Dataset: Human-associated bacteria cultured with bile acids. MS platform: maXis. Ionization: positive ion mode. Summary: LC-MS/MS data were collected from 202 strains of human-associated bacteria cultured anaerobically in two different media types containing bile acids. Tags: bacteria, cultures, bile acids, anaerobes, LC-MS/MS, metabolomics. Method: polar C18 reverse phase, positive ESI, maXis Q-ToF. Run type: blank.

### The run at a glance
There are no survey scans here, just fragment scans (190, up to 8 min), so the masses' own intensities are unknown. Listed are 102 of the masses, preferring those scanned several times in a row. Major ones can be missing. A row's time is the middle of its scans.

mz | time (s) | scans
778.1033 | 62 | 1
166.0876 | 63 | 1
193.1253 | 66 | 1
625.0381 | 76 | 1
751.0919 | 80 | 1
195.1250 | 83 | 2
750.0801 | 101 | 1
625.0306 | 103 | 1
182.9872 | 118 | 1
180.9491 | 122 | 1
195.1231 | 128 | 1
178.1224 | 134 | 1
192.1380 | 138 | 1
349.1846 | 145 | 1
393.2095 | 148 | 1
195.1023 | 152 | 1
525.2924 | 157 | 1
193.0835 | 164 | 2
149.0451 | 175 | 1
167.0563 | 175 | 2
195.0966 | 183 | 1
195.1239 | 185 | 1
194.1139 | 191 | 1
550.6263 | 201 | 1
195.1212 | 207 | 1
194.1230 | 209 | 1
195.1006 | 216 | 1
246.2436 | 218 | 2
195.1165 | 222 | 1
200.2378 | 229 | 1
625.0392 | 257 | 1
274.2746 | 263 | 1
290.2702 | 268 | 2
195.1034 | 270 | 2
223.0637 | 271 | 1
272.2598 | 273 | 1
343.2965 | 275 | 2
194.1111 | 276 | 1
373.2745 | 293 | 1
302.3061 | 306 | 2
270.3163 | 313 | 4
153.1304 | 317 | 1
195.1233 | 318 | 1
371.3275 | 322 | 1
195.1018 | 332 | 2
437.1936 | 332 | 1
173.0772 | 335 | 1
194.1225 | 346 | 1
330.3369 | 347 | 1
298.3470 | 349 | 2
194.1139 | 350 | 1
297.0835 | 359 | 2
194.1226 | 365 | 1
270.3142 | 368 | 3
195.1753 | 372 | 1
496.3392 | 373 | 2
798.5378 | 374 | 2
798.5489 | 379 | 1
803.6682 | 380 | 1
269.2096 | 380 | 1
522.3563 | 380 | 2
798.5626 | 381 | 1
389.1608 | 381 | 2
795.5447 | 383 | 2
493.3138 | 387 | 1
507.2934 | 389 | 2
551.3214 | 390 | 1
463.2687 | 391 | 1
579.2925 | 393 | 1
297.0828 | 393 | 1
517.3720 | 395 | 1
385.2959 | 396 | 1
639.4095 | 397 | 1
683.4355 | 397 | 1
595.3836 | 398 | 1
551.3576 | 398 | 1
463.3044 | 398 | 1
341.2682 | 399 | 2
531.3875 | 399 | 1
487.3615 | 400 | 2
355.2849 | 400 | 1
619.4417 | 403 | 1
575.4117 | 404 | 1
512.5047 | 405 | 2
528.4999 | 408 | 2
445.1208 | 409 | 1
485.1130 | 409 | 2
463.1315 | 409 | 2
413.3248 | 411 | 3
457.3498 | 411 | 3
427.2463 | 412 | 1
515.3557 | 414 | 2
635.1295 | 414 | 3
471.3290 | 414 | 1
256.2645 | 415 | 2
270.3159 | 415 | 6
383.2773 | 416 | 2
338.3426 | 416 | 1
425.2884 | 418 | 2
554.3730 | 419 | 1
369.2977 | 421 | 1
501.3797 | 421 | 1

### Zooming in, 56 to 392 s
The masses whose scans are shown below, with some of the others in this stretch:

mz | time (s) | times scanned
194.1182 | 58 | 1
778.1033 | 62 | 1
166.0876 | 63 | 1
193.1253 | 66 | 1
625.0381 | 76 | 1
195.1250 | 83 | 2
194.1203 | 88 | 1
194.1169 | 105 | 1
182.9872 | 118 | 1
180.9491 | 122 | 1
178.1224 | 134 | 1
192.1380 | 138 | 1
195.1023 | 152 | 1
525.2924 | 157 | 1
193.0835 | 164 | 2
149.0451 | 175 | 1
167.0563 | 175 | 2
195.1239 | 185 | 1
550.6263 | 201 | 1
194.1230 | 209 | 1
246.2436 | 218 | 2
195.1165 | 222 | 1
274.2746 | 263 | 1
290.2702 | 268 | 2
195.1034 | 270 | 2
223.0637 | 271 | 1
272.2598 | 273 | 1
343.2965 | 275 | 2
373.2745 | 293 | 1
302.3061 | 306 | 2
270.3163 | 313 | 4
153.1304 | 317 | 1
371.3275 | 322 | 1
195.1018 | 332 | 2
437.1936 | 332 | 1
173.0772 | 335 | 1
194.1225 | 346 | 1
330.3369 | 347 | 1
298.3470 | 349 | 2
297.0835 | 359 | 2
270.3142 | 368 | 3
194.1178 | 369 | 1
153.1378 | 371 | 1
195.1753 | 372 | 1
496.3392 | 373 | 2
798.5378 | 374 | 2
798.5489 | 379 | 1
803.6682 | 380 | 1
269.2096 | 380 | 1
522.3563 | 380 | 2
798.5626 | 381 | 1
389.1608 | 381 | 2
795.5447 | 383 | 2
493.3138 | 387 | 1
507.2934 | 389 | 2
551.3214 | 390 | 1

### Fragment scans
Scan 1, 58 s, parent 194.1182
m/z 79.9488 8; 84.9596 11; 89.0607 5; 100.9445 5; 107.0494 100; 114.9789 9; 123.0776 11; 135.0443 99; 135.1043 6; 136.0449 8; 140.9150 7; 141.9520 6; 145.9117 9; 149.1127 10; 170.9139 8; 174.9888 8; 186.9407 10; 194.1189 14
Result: Ion formula C11H16NO2+; adduct and structure open. A better scan would help confirm this.
Chance of each structure: (4-carboxyphenyl)methyl-trimethylazanium, C[N+](C)(C)Cc1ccc(C(=O)O)cc1 as [M]+, p=13%; 2-phenyl-2-(trimethylazaniumyl)acetate, C[N+](C)(C)C(C(=O)[O-])c1ccccc1 as [M+H]+, p=3%; C[N+](C)(C)CC(=O)c1ccc(O)cc1 as [M]+ (in silico), p=3%; none of these, p=81%
Peak formulas, by exact mass: m/z 194.1189 C11H16NO2+ (precursor); m/z 135.0443 C8H7O2+ loss of C3H9N; m/z 107.0494 C7H7O+ loss of C4H9NO

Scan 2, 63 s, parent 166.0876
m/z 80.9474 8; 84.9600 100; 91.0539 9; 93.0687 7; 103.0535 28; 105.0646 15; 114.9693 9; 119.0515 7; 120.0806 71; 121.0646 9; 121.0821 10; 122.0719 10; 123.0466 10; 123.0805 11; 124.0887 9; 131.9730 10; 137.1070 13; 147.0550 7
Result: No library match. Formula: undetermined. Small ions: 120.0806 C8H10N+, 91.0539 C7H7+. Often a marker: 120.0806 (phenylalanine immonium); isomers are possible.

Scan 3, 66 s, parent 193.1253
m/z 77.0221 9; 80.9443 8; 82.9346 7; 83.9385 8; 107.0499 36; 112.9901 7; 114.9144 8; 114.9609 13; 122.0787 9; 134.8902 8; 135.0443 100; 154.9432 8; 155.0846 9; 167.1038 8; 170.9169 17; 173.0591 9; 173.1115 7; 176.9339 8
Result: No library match. Formula: undetermined.

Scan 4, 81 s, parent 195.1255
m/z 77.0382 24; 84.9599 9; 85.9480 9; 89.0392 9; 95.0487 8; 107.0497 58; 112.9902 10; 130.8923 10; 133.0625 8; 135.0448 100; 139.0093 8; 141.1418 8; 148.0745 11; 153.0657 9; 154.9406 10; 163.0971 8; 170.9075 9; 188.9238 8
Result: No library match. Formula: undetermined.

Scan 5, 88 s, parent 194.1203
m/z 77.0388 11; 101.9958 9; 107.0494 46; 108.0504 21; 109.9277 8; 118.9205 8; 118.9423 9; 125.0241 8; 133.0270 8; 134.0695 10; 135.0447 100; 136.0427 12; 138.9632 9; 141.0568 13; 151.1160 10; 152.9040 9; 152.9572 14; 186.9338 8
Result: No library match. Formula: undetermined.

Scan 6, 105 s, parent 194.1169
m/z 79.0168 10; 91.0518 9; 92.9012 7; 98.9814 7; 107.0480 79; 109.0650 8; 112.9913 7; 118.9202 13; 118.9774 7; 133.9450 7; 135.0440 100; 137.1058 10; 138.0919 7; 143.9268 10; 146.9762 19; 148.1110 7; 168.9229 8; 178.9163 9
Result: Best ion formula, uncertain: C11H16NO2+.

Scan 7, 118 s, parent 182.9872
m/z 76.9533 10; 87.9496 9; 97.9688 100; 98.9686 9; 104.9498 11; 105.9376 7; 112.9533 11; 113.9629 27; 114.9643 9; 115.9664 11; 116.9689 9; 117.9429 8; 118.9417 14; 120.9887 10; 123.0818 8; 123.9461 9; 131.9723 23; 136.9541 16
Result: Reads as inorganic or metal-containing ion.

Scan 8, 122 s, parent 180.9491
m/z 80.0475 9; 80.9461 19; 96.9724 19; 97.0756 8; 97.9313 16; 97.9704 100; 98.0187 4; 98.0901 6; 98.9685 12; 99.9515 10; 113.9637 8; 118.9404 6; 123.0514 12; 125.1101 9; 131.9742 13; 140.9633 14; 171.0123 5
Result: Reads as inorganic or metal-containing ion.

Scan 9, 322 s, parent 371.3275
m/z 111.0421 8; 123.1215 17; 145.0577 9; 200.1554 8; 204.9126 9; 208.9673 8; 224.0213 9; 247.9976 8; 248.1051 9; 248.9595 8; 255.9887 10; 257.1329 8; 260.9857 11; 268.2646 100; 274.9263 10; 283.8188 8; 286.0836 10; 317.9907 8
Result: Best ion formula, uncertain: C21H43N2O3+.
Peak formulas, by exact mass: m/z 268.2646 C17H34NO+

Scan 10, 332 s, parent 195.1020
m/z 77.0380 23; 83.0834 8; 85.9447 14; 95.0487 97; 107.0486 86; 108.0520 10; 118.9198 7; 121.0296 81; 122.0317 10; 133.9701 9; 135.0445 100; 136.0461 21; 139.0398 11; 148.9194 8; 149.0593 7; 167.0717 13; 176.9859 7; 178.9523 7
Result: Ion C11H15O3+, likely [M+H]+ of C11H14O3; structure open. A better scan would help confirm this.
Peak formulas, by exact mass: m/z 149.0593 C9H9O2+ loss of C2H6O; m/z 139.0398 C7H7O3+ loss of C4H8; m/z 135.0445 C8H7O2+ loss of C3H8O; m/z 107.0486 C7H7O+ loss of C4H8O2; m/z 95.0487 C6H7O+; m/z 77.0380 C6H5+

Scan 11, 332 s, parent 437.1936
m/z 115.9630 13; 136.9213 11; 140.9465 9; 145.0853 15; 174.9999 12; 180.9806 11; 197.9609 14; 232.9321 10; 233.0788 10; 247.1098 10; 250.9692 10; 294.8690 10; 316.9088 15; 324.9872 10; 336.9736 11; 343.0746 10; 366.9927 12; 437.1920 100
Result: Best ion formula, uncertain: C24H30NaO6+. A better scan would help confirm this.

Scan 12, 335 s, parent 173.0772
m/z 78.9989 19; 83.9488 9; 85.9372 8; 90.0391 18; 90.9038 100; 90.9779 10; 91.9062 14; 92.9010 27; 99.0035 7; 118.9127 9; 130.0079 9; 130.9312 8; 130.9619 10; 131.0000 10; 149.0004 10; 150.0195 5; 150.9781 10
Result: Reads as inorganic or metal-containing ion. A better scan would help confirm this.

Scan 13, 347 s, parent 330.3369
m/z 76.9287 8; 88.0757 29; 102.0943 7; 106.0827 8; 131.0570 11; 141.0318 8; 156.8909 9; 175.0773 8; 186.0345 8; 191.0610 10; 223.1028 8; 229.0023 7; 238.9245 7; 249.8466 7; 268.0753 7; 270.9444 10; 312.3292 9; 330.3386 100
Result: Ion formula C20H44NO2+; adduct and structure open.

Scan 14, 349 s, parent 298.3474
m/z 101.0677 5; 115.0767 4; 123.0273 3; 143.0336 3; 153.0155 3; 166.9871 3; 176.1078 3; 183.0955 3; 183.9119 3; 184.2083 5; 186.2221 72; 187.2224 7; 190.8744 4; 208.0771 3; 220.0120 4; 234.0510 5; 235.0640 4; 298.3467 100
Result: Best ion formula, uncertain: C20H44N+. Likely class: Organonitrogen compounds.
Peak formulas, by exact mass: m/z 298.3467 C20H44N+ (precursor); m/z 186.2221 C12H28N+

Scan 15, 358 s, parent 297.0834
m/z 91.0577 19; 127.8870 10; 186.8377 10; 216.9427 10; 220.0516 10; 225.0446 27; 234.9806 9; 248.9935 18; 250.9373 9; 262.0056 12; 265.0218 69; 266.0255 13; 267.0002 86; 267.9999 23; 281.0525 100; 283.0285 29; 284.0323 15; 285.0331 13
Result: Reads as siloxane background ion. A better scan would help confirm this.

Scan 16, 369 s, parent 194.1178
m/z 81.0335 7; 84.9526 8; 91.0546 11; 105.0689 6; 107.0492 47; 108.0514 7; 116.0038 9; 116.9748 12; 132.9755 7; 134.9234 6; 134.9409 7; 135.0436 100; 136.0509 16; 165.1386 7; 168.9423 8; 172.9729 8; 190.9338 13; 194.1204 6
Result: Ion formula C11H16NO2+; adduct and structure open. A better scan would help confirm this.
Chance of each structure for C11H16NO2 [M]+: (4-carboxyphenyl)methyl-trimethylazanium, C[N+](C)(C)Cc1ccc(C(=O)O)cc1, p=24%; none of these, p=76%
Peak formulas, by exact mass: m/z 136.0509 C8H8O2+•; m/z 135.0436 C8H7O2+ loss of C3H9N; m/z 107.0492 C7H7O+ loss of C4H9NO; m/z 105.0689 C8H9+ loss of C3H7NO2; m/z 91.0546 C7H7+; m/z 81.0335 C5H5O+

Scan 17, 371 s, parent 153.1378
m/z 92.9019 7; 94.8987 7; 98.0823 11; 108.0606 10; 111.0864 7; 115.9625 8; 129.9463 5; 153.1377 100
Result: Ion formula C9H17N2+; adduct and structure open. A better scan would help confirm this.

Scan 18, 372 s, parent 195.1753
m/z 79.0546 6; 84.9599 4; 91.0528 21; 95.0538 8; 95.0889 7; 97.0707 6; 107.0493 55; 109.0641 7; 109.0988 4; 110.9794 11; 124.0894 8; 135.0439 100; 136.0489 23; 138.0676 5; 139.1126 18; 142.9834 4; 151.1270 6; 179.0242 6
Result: Ion C13H23O+, likely [M+H]+ of C13H22O; structure open. Much of the strong signal is not assigned to this ion.

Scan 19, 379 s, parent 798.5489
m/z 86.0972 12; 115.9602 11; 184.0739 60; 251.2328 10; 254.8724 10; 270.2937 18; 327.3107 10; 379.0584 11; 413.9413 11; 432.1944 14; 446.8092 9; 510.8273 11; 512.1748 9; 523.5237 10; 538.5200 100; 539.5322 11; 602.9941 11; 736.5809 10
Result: Best ion formula, uncertain: C40H81NO12P+.
Peak formulas, by exact mass: m/z 538.5200 C34H68NO3+; m/z 523.5237 C38H67+; m/z 184.0739 C5H15NO4P+; m/z 86.0972 C5H12N+

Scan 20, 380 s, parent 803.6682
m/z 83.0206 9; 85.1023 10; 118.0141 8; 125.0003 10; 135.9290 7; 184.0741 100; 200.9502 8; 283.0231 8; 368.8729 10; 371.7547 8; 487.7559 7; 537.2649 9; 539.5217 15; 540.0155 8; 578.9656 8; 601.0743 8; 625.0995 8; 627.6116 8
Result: Tentatively the lipid SM 40:1;O3 (C45H91N2O7P, [M+H]+). A better scan would help confirm this.
Peak formulas, by exact mass: m/z 184.0741 C5H15NO4P+; m/z 125.0003 C2H6O4P+; m/z 118.0141 C3H4NO4+

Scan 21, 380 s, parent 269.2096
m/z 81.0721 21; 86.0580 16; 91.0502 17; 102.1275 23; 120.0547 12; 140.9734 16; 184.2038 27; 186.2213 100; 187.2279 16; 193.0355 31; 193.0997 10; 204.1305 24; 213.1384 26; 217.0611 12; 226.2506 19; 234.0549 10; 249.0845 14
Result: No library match. Formula: undetermined. Small ions: 102.1275 C6H16N+.

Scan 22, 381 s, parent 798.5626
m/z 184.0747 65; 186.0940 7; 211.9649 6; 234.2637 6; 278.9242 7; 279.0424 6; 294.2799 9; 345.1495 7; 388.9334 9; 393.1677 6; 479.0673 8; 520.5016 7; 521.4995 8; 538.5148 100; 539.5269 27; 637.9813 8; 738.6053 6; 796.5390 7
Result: Best ion formula, uncertain: C44H81NO9P+.

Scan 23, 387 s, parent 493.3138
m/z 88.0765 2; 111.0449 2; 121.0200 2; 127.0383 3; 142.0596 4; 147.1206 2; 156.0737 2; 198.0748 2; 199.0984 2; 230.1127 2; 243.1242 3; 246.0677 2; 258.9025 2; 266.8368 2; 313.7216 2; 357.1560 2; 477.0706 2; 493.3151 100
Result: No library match. Formula: undetermined. Small ions: 111.0449 C6H7O2+, 88.0765 C4H10NO+.

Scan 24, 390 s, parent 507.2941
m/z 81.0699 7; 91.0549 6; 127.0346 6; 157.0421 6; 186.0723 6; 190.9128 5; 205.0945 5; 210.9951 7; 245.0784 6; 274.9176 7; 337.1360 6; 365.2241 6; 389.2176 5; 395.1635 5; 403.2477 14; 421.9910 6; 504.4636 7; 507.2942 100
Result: Best ion formula, uncertain: C26H44NaO8+. A better scan would help confirm this.

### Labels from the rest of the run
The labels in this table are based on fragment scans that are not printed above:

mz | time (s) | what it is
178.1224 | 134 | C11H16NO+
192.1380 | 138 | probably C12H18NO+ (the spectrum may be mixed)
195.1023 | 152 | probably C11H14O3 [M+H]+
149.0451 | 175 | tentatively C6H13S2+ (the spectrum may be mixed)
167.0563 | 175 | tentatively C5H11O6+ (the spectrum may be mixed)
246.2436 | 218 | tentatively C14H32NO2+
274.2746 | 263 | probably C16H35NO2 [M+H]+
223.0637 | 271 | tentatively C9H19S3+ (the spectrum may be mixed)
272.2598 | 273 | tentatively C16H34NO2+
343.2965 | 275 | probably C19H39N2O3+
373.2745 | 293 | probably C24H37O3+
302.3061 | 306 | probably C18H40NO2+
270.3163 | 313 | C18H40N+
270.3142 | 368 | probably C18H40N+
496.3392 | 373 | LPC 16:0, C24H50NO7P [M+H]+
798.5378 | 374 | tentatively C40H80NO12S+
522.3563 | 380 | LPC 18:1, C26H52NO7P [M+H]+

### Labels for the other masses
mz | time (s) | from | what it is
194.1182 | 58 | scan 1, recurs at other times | probably C11H16NO2+ (perhaps background, or a peak's tail)
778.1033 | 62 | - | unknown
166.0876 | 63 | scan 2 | unknown
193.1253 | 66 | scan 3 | unknown
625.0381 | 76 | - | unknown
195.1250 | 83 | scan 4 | unknown
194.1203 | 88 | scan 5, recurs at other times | unknown (perhaps background, or a peak's tail)
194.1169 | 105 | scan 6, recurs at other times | tentatively C11H16NO2+ (perhaps background, or a peak's tail)
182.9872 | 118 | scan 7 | probably an inorganic or metal-containing ion
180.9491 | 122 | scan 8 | probably an inorganic or metal-containing ion
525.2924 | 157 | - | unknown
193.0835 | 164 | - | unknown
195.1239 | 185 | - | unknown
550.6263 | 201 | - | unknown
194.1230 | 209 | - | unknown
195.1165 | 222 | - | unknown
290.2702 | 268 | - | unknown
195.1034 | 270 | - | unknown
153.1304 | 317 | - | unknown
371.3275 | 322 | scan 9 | tentatively C21H43N2O3+
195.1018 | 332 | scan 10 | probably C11H14O3 [M+H]+
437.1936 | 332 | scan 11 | tentatively C24H30NaO6+
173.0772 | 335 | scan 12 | probably an inorganic or metal-containing ion
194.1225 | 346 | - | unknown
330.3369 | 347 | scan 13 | probably C20H44NO2+
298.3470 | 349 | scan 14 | tentatively C20H44N+
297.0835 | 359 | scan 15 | probably a siloxane background ion
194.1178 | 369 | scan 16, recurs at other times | probably C11H16NO2+ (perhaps background, or a peak's tail)
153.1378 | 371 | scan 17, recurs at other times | probably C9H17N2+ (perhaps background, or a peak's tail)
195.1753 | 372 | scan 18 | probably C13H22O [M+H]+ (the spectrum may be mixed)
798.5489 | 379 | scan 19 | tentatively C40H81NO12P+
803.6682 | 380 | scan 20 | tentatively SM 40:1;O3, C45H91N2O7P [M+H]+
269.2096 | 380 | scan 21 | unknown
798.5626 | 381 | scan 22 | tentatively C44H81NO9P+
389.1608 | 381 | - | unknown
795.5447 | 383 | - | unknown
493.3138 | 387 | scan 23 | unknown
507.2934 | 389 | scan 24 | tentatively C26H44NaO8+
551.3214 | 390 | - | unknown